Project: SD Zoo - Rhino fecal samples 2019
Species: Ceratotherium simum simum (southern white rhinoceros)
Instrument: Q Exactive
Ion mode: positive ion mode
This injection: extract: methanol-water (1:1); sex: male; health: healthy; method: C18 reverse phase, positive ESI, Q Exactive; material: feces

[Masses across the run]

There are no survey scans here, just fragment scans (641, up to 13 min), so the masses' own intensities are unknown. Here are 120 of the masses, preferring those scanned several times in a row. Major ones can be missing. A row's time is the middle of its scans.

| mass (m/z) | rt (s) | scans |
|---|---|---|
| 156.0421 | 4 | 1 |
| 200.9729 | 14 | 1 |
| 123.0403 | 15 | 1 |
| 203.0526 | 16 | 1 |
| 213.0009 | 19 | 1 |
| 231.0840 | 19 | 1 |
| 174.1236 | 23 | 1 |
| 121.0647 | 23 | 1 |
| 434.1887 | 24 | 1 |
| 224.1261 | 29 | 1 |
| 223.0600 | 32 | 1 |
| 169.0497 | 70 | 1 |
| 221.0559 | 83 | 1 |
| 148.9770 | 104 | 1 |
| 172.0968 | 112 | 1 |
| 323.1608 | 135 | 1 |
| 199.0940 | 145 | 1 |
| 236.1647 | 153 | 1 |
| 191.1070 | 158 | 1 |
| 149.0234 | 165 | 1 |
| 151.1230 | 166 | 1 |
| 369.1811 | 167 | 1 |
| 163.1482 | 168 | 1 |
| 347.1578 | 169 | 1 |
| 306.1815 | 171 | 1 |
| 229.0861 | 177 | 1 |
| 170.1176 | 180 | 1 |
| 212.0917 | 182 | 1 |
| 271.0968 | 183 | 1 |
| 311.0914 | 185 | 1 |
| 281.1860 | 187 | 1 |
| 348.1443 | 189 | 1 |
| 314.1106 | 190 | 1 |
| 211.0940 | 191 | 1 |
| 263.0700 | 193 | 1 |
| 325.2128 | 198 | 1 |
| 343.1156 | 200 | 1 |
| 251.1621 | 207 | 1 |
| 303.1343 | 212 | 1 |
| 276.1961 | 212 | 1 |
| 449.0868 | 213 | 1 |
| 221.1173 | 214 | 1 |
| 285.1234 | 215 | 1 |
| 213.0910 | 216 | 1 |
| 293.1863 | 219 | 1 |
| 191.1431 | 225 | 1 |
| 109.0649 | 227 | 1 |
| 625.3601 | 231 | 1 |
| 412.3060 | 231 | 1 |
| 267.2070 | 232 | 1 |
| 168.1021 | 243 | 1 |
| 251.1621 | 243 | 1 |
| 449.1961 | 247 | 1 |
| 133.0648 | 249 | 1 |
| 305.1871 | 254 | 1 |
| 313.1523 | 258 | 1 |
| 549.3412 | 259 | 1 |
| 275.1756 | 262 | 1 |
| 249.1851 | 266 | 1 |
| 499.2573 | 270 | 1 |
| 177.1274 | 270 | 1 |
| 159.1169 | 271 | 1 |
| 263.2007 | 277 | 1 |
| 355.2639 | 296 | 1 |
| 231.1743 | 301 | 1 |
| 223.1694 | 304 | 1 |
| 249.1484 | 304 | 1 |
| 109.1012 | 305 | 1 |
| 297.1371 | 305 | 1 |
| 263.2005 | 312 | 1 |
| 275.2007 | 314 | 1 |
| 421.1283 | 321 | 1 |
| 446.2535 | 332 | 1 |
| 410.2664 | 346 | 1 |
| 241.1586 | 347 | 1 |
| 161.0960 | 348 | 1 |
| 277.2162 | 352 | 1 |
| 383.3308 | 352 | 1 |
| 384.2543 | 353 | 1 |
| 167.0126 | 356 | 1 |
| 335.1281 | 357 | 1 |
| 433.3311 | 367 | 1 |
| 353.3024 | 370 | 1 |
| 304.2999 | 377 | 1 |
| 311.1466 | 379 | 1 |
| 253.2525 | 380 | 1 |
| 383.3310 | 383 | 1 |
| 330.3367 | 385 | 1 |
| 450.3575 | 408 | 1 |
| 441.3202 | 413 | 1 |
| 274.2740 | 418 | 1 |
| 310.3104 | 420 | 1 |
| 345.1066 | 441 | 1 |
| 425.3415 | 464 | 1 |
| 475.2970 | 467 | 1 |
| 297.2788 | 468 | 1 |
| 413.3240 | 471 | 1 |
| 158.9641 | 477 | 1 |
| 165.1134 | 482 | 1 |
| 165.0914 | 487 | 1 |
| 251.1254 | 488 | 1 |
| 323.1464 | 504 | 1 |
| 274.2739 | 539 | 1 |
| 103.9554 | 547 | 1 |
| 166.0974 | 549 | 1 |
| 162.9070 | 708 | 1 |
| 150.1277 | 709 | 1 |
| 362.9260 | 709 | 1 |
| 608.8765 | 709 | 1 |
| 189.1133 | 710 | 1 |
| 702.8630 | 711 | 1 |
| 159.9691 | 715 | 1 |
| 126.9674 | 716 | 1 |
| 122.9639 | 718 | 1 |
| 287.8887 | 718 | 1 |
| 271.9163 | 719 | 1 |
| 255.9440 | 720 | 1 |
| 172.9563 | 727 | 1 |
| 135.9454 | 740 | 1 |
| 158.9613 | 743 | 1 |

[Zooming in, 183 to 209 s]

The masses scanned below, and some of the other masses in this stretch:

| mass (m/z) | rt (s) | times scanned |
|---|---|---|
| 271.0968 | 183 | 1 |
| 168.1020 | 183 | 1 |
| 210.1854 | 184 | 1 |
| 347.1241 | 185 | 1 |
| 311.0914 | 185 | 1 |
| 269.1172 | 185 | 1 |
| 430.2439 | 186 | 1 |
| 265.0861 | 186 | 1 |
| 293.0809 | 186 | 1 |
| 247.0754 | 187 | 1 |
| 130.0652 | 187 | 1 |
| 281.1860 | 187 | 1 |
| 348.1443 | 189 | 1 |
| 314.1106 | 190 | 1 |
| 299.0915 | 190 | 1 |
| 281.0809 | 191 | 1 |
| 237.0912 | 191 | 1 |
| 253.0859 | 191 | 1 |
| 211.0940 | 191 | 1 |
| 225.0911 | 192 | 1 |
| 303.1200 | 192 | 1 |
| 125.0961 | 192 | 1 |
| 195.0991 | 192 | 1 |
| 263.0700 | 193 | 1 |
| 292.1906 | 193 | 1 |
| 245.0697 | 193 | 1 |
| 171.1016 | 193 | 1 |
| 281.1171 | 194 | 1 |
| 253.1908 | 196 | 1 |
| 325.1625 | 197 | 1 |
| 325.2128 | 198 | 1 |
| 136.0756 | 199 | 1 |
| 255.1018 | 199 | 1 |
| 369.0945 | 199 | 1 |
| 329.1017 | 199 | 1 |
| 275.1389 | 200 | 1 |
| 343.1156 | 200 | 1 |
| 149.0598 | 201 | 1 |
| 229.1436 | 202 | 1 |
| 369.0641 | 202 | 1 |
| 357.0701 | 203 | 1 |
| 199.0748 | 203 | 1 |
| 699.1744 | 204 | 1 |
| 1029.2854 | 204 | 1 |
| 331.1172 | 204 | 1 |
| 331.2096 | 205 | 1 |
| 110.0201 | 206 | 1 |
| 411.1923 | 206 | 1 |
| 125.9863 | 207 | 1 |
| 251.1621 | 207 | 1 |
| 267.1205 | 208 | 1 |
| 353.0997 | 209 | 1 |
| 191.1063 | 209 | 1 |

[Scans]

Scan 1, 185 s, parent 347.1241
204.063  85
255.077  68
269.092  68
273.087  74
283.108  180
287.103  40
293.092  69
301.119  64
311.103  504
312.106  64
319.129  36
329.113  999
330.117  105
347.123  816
Ion C17H19N2O6+, likely [M+H]+ of C17H18N2O6; structure open.
Peak assignments:
- 347.123: precursor
- 329.113: C17H17N2O5+ (H2O lost)
- 311.103: C17H15N2O4+ (2 H2O lost)
- 301.119: C16H17N2O4+ (CH2O2 lost)
- 293.092: C17H13N2O3+ (3 H2O lost)
- 287.103: C15H15N2O4+ (C2H4O2 lost)
- 283.108: C16H15N2O3+ (CH2O2 + H2O lost)
- 273.087: C14H13N2O4+ (C3H6O2 lost)
- 269.092: C15H13N2O3+ (C2H6O3 lost)
- 255.077: C14H11N2O3+ (C3H8O3 lost)
Structure candidates for C17H18N2O6 [M+H]+, most likely first:
- 0.21 O=Cc1cc(CCC(=O)O)c(Cc2[nH]c(C=O)cc2CCC(=O)O)[nH]1
- 0.79 not listed

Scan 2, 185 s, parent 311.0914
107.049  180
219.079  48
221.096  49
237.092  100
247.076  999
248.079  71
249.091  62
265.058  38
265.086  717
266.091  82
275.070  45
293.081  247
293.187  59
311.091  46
The ion is C18H15O5+.
Peak assignments:
- 311.091: precursor
- 293.081: C18H13O4+ (H2O lost)
- 275.070: C18H11O3+ (2 H2O lost)
- 265.086: C17H13O3+ (CH2O2 lost)
- 249.091: C17H13O2+ (CH2O3 lost)
- 247.076: C17H11O2+ (CH2O2 + H2O lost)
- 237.092: C16H13O2+ (C2H2O3 lost)
- 221.096: C16H13O+ (C2H2O4 lost)
- 107.049: C7H7O+

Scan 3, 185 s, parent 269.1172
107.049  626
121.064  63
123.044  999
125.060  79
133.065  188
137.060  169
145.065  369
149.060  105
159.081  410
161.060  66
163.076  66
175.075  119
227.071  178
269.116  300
Ion C17H17O3+, likely [M+H]+ of C17H16O3; structure open.
Peak assignments:
- 269.116: precursor
- 227.071: C14H11O3+ (C3H6 lost)
- 175.075: C11H11O2+ (C6H6O lost)
- 163.076: C10H11O2+
- 161.060: C10H9O2+
- 159.081: C11H11O+
- 149.060: C9H9O2+
- 145.065: C10H9O+
- 137.060: C8H9O2+
- 133.065: C9H9O+
- 125.060: C7H9O2+
- 123.044: C7H7O2+
- 121.064: C8H9O+
- 107.049: C7H7O+

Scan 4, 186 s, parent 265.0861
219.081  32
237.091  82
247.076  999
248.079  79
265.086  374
The ion is C17H13O3+.
Peak assignments:
- 265.086: precursor
- 247.076: C17H11O2+ (H2O lost)
- 237.091: C16H13O2+ (CO lost)

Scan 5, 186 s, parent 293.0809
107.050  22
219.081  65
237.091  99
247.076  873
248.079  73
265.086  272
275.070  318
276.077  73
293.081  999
The ion is C18H13O4+.
Peak assignments:
- 293.081: precursor
- 275.070: C18H11O3+ (H2O lost)
- 265.086: C17H13O3+ (CO lost)
- 247.076: C17H11O2+ (CH2O2 lost)
- 237.091: C16H13O2+ (C2O2 lost)
- 219.081: C16H11O+ (C2H2O3 lost)

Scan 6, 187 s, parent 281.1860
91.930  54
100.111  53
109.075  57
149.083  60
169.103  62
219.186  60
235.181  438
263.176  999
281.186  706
The ion is C15H25N2O3+.
Peak assignments:
- 281.186: precursor
- 263.176: C15H23N2O2+ (H2O lost)
- 235.181: C14H23N2O+ (CH2O2 lost)
- 219.186: C14H23N2+ (CH2O3 lost)

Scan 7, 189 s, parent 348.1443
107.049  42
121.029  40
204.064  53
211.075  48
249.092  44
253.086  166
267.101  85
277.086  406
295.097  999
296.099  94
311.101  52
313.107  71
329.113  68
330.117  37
Ion C18H22NO6+, likely [M+NH4]+ of C18H18O6; structure open.
Peak assignments:
- 313.107: C18H17O5+ (H2O + NH3 lost)
- 295.097: C18H15O4+ (2 H2O + NH3 lost)
- 277.086: C18H13O3+
- 267.101: C17H15O3+
- 253.086: C16H13O3+
- 249.092: C17H13O2+
- 211.075: C14H11O2+
- 107.049: C7H7O+
Structure candidates for C18H18O6 [M+NH4]+, most likely first:
- 0.09 O=C(O)CCc1ccc(Oc2cc(CCC(=O)O)ccc2O)cc1
- 0.08 O=C(O)CCc1ccc(O)c(-c2cc(CCC(=O)O)ccc2O)c1
- 0.03 O=C(O)CC(c1cccc(O)c1)C(CC(=O)O)c1cccc(O)c1 (in silico)
- 0.80 not listed

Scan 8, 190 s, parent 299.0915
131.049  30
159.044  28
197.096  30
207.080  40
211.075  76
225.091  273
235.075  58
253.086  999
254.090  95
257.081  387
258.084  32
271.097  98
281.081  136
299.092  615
The ion is C17H15O5+.
Peak assignments:
- 299.092: precursor
- 281.081: C17H13O4+ (H2O lost)
- 271.097: C16H15O4+ (CO lost)
- 257.081: C15H13O4+ (C2H2O lost)
- 253.086: C16H13O3+ (CH2O2 lost)
- 235.075: C16H11O2+ (CH2O2 + H2O lost)
- 225.091: C15H13O2+ (C2H2O3 lost)
- 211.075: C14H11O2+ (C3H4O3 lost)

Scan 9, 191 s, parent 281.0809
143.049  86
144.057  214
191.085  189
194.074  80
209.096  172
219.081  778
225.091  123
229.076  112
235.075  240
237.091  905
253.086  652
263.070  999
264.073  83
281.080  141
The ion is C17H13O4+. Likely class: Naphthalenes.
Peak assignments:
- 281.080: precursor
- 263.070: C17H11O3+ (H2O lost)
- 253.086: C16H13O3+ (CO lost)
- 237.091: C16H13O2+ (CO2 lost)
- 235.075: C16H11O2+ (CH2O2 lost)
- 225.091: C15H13O2+ (C2O2 lost)
- 219.081: C16H11O+ (CH2O3 lost)
- 209.096: C15H13O+ (C2O3 lost)
- 191.085: C15H11+ (C2H2O4 lost)
- 144.057: C10H8O+•
- 143.049: C10H7O+

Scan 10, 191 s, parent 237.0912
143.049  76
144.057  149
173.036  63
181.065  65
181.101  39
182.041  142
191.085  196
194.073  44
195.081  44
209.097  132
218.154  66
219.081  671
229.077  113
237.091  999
The ion is C16H13O2+. Likely class: Naphthalenes.
Peak assignments:
- 237.091: precursor
- 219.081: C16H11O+ (H2O lost)
- 209.097: C15H13O+ (CO lost)
- 195.081: C14H11O+ (C2H2O lost)
- 191.085: C15H11+ (CH2O2 lost)
- 181.101: C14H13+ (C2O2 lost)
- 181.065: C13H9O+ (C3H4O lost)
- 144.057: C10H8O+•
- 143.049: C10H7O+ (C6H6O lost)

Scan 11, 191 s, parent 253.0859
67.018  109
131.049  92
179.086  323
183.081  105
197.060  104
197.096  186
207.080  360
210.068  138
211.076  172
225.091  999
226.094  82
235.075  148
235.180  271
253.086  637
The ion is C16H13O3+. Possibly formed in the source.
Peak assignments:
- 253.086: precursor
- 235.075: C16H11O2+ (H2O lost)
- 225.091: C15H13O2+ (CO lost)
- 211.076: C14H11O2+ (C2H2O lost)
- 210.068: C14H10O2+•
- 207.080: C15H11O+ (CH2O2 lost)
- 197.096: C14H13O+ (C2O2 lost)
- 197.060: C13H9O2+ (C3H4O lost)
- 183.081: C13H11O+ (C3H2O2 lost)
- 179.086: C14H11+ (C2H2O3 lost)
- 131.049: C9H7O+
- 67.018: C4H3O+

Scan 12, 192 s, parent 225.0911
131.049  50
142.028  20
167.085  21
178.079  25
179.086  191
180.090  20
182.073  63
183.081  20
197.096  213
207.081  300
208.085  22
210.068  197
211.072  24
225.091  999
The ion is C15H13O2+.
Peak assignments:
- 225.091: precursor
- 210.068: C14H10O2+•
- 207.081: C15H11O+ (H2O lost)
- 197.096: C14H13O+ (CO lost)
- 183.081: C13H11O+ (C2H2O lost)
- 182.073: C13H10O+•
- 179.086: C14H11+ (CH2O2 lost)
- 167.085: C13H11+ (C2H2O2 lost)
- 131.049: C9H7O+ (C6H6O lost)

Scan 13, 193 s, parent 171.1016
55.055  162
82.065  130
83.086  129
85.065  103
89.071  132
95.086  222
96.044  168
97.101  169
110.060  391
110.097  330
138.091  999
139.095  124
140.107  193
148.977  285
Ion C9H15O3+, likely [M+H]+ of C9H14O3; structure open. Some main peaks are unassigned, so the spectrum may be mixed.

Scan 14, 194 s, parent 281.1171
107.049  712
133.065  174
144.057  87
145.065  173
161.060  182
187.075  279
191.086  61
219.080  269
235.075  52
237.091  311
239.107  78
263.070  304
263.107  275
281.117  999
The ion is C18H17O3+.
Peak assignments:
- 281.117: precursor
- 263.107: C18H15O2+ (H2O lost)
- 239.107: C16H15O2+ (C2H2O lost)
- 237.091: C16H13O2+ (C2H4O lost)
- 235.075: C16H11O2+ (C2H6O lost)
- 219.080: C16H11O+ (C2H6O2 lost)
- 191.086: C15H11+ (C3H6O3 lost)
- 187.075: C12H11O2+ (C6H6O lost)
- 161.060: C10H9O2+
- 145.065: C10H9O+
- 144.057: C10H8O+•
- 133.065: C9H9O+
- 107.049: C7H7O+
Structure candidates for C18H16O3 [M+H]+, most likely first:
- 0.49 CC1c2cc(C=CC=O)ccc2OC1c1ccc(O)cc1
- 0.06 Oc1ccc(C2Oc3ccc(O)cc3C3=CCCC32)cc1
- 0.06 O=CC(=Cc1ccc(O)cc1)CC=Cc1ccc(O)cc1
- 0.39 not listed

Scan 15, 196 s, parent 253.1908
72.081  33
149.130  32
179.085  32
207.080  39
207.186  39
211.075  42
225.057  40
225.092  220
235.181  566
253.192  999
Ion C14H25N2O2+, likely [M+H]+ of C14H24N2O2; structure open.
Peak assignments:
- 253.192: precursor
- 235.181: C14H23N2O+ (H2O lost)
- 207.186: C13H23N2+ (CH2O2 lost)
- 72.081: C4H10N+
Structure candidates for C14H24N2O2 [M+H]+, most likely first:
- 0.28 10-(1-methylimidazol-2-yl)decanoic acid, Cn1ccnc1CCCCCCCCCC(=O)O
- 0.72 not listed

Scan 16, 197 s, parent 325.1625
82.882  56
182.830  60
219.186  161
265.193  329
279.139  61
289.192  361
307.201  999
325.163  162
Ion formula probably C15H26NaO6+. This scan alone may not settle the call.

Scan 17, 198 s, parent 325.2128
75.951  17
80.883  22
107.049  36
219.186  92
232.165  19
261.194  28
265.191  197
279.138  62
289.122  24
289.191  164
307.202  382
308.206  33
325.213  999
Losses from the precursor: H2O to 307.202, 2 H2O to 289.191, C2H4O2 to 265.191. Formula candidates: C17H29N2O4+, score 0.85. If right, neutral C17H28N2O4, [M+H]+. If C17H29N2O4+: peaks explained: 307.202 C17H27N2O3+, 289.191 C17H25N2O2+, 265.191 C15H25N2O2+, 219.186 C14H23N2+, 107.049 C7H7O+. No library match.

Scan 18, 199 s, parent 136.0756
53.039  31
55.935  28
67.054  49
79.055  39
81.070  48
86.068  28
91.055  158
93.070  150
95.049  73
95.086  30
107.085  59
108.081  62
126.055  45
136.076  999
The ion is C8H10NO+.
Peak assignments:
- 136.076: precursor
- 108.081: C7H10N+ (CO lost)
- 95.049: C6H7O+ (C2H3N lost)
- 93.070: C7H9+ (HNCO lost)
- 91.055: C7H7+ (CH3NO lost)
- 81.070: C6H9+ (C2HNO lost)
- 79.055: C6H7+ (C2H3NO lost)
- 67.054: C5H7+ (C3H3NO lost)
- 53.039: C4H5+ (C4H5NO lost)

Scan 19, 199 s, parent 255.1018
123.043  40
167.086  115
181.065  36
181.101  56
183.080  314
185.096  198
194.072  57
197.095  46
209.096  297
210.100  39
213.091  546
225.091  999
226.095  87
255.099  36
Ion C16H15O3+, likely [M+H]+ of C16H14O3; structure open.
Peak assignments:
- 255.099: precursor
- 225.091: C15H13O2+ (CH2O lost)
- 213.091: C14H13O2+ (C2H2O lost)
- 209.096: C15H13O+ (CH2O2 lost)
- 197.095: C14H13O+ (C2H2O2 lost)
- 185.096: C13H13O+ (C3H2O2 lost)
- 183.080: C13H11O+ (C3H4O2 lost)
- 181.101: C14H13+ (C2H2O3 lost)
- 167.086: C13H11+ (C3H4O3 lost)
- 123.043: C7H7O2+

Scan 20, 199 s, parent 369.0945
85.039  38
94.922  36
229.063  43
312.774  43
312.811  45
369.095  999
Ion formula probably C18H18NaO7+. This scan alone may not settle the call.

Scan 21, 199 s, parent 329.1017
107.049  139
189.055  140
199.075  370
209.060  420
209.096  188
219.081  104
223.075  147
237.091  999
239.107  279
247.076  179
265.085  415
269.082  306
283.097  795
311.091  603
Ion C18H17O6+, likely [M+H]+ of C18H16O6; structure open.
Peak assignments:
- 311.091: C18H15O5+ (H2O lost)
- 283.097: C17H15O4+ (CH2O2 lost)
- 269.082: C16H13O4+ (C2H4O2 lost)
- 265.085: C17H13O3+ (CH2O2 + H2O lost)
- 247.076: C17H11O2+
- 239.107: C16H15O2+ (C2H2O4 lost)
- 237.091: C16H13O2+ (C2H4O4 lost)
- 223.075: C15H11O2+
- 219.081: C16H11O+
- 209.096: C15H13O+
- 209.060: C14H9O2+
- 199.075: C13H11O2+
- 189.055: C11H9O3+
- 107.049: C7H7O+

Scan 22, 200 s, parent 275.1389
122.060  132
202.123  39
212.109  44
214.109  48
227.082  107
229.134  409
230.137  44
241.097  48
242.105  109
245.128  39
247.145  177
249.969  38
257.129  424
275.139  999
Ion C15H19N2O3+, likely [M+H]+ of C15H18N2O3; structure open.
Peak assignments:
- 275.139: precursor
- 257.129: C15H17N2O2+ (H2O lost)
- 247.145: C14H19N2O2+ (CO lost)
- 245.128: C14H17N2O2+ (CH2O lost)
- 242.105: C14H14N2O2+•
- 241.097: C14H13N2O2+
- 229.134: C14H17N2O+ (CH2O2 lost)
- 227.082: C13H11N2O2+
- 202.123: C13H16NO+ (C2H3NO2 lost)
- 122.060: C7H8NO+

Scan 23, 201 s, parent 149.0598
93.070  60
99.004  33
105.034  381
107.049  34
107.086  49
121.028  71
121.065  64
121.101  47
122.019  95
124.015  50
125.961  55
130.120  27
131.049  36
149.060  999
Ion C9H9O2+, likely [M+H]+ of C9H8O2; structure open.
Peak assignments:
- 149.060: precursor
- 131.049: C9H7O+ (H2O lost)
- 121.065: C8H9O+ (CO lost)
- 121.028: C7H5O2+ (C2H4 lost)
- 107.049: C7H7O+ (C2H2O lost)
- 105.034: C7H5O+ (C2H4O lost)
- 93.070: C7H9+ (C2O2 lost)
Structure candidates for C9H8O2 [M+H]+, most likely first:
- 0.05 Cinnamic acid, O=C(O)C=Cc1ccccc1
- 0.04 5-(furan-2-yl)penta-2,4-dienal, O=CC=CC=Cc1ccco1
- 0.03 Vinyl benzoate, C=COC(=O)c1ccccc1
- 0.88 not listed

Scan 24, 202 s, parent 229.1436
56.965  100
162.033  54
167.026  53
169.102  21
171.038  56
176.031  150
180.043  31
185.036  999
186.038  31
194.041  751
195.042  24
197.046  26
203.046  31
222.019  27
Ion formula probably C12H21O4+. Another ion of the same compound would help confirm this. Some main peaks are unassigned, so the spectrum may be mixed.

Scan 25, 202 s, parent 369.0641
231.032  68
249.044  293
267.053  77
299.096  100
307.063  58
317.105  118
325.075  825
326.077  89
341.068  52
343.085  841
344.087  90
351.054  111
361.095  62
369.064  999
Likely metal adduct ion.

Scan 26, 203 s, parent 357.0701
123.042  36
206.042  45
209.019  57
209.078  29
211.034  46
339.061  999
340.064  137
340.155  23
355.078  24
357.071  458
Formula candidates: C14H19ClNaO7+, score 0.17. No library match.

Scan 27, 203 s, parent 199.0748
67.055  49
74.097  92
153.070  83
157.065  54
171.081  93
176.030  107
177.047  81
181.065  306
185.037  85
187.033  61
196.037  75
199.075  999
Losses from the precursor: H2O to 181.065, CO to 171.081, C2H2O to 157.065, CH2O2 to 153.070. Fragments with one fitting formula: 74.097 C4H12N+. No formula scored well. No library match.

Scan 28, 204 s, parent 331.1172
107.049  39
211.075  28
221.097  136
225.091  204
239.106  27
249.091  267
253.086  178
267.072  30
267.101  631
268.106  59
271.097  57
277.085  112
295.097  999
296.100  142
Ion C18H19O6+, likely [M+H]+ of C18H18O6; structure open.
Peak assignments:
- 295.097: C18H15O4+ (2 H2O lost)
- 271.097: C16H15O4+ (C2H4O2 lost)
- 267.101: C17H15O3+ (CH2O2 + H2O lost)
- 253.086: C16H13O3+ (C2H6O3 lost)
- 249.091: C17H13O2+
- 225.091: C15H13O2+
- 221.097: C16H13O+
Structure candidates for C18H18O6 [M+H]+, most likely first:
- 0.26 O=C(O)CCc1ccc(O)c(-c2cc(CCC(=O)O)ccc2O)c1
- 0.08 O=C(O)CCc1ccc(Oc2cc(CCC(=O)O)ccc2O)cc1
- 0.66 not listed

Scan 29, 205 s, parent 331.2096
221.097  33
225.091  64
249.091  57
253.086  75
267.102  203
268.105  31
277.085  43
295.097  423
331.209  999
The ion is C15H32NaO6+. Another ion of the same compound would help confirm this.

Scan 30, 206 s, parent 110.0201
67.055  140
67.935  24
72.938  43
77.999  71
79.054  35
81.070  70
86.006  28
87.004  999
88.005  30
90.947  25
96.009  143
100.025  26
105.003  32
Likely inorganic or metal-containing ion. This scan alone may not settle the call.

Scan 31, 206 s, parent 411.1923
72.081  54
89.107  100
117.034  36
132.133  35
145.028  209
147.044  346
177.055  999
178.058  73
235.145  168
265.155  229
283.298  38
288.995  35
[M+H]+ of C23H26N2O5, probably COc1cc(C=CC(=O)NCCCCNC(=O)C=Cc2ccc(O)cc2)ccc1O. Likely class: Cinnamic acids and derivatives.
Peak assignments:
- 265.155: C14H21N2O3+
- 235.145: C13H19N2O2+
- 177.055: C10H9O3+ feruloyl acylium
- 147.044: C9H7O2+ coumaroyl acylium
- 145.028: C9H5O2+
- 89.107: C4H13N2+
- 72.081: C4H10N+
Structure candidates for C23H26N2O5 [M+H]+, most likely first:
- 0.70 COc1cc(C=CC(=O)NCCCCNC(=O)C=Cc2ccc(O)cc2)ccc1O
- 0.04 Coumaroyl feruloylputrescine, COc1cc(C=CC(=O)N(CCCCN)C(=O)C=Cc2ccc(O)cc2)ccc1O
- 0.26 not listed

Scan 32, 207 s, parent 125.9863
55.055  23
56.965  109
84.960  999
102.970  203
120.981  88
Likely calcium adduct ion: CaC3H4NO2+.

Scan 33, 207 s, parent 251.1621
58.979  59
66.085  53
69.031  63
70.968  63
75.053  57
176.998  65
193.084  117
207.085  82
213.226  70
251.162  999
Ion formula probably C13H24NaO3+. This scan alone may not settle the call.

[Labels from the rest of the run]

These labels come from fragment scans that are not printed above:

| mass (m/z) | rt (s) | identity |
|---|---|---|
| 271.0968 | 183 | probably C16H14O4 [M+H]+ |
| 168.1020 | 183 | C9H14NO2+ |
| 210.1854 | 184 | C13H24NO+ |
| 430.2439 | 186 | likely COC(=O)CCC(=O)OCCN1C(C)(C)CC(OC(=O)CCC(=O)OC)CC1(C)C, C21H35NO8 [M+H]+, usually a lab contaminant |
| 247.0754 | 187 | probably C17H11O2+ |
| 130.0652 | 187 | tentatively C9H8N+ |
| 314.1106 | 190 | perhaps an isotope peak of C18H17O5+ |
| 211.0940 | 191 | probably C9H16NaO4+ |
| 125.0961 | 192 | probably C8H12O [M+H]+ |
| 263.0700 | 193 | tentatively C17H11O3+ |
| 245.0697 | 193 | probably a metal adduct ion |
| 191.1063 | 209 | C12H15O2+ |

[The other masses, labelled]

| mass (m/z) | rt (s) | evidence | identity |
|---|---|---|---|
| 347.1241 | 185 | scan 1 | probably C17H18N2O6 [M+H]+ |
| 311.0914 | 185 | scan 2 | C18H15O5+ |
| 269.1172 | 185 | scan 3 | probably C17H16O3 [M+H]+ |
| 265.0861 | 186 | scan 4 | C17H13O3+ |
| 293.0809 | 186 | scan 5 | C18H13O4+ |
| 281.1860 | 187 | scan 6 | C15H25N2O3+ |
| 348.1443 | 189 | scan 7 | probably C18H18O6 [M+NH4]+ |
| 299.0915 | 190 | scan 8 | C17H15O5+ |
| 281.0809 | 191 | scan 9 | C17H13O4+ |
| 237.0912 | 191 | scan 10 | C16H13O2+ |
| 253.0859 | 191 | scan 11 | C16H13O3+ |
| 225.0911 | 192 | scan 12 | C15H13O2+ |
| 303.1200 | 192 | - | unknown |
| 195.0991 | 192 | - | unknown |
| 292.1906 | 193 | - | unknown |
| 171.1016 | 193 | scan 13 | probably C9H14O3 [M+H]+ (the spectrum may be mixed) |
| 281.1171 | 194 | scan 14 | C18H17O3+ |
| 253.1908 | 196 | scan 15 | probably C14H24N2O2 [M+H]+ |
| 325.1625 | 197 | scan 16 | tentatively C15H26NaO6+ |
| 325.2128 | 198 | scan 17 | unknown |
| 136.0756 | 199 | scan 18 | C8H10NO+ |
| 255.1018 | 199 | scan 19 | probably C16H14O3 [M+H]+ |
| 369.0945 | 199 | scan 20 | tentatively C18H18NaO7+ |
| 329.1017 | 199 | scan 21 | probably C18H16O6 [M+H]+ |
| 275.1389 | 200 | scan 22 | probably C15H18N2O3 [M+H]+ |
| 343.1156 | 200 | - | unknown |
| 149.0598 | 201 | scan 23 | probably C9H8O2 [M+H]+ |
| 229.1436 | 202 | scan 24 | tentatively C12H21O4+ (the spectrum may be mixed) |
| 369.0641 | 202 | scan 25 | probably a metal adduct ion |
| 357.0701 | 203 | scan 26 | unknown |
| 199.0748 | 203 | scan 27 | unknown |
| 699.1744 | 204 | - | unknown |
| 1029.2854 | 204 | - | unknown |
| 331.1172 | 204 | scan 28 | probably C18H18O6 [M+H]+ |
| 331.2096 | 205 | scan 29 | probably C15H32NaO6+ |
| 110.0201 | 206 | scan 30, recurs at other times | probably an inorganic or metal-containing ion (perhaps background, or a peak's tail) |
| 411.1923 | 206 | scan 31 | likely COc1cc(C=CC(=O)NCCCCNC(=O)C=Cc2ccc(O)cc2)ccc1O, C23H26N2O5 [M+H]+ |
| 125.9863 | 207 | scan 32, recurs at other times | probably a calcium adduct ion (perhaps background, or a peak's tail) |
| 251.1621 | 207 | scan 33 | tentatively C13H24NaO3+ |
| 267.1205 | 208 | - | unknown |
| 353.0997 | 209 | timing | probably [M+Na]+ of the molecule that gives 331.1172 (C18H18O6) |

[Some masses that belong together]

- At 204 s, 2 masses probably come from one molecule, C18H18O6: 331.1172 [M+H]+ and 353.0997 [M+Na]+.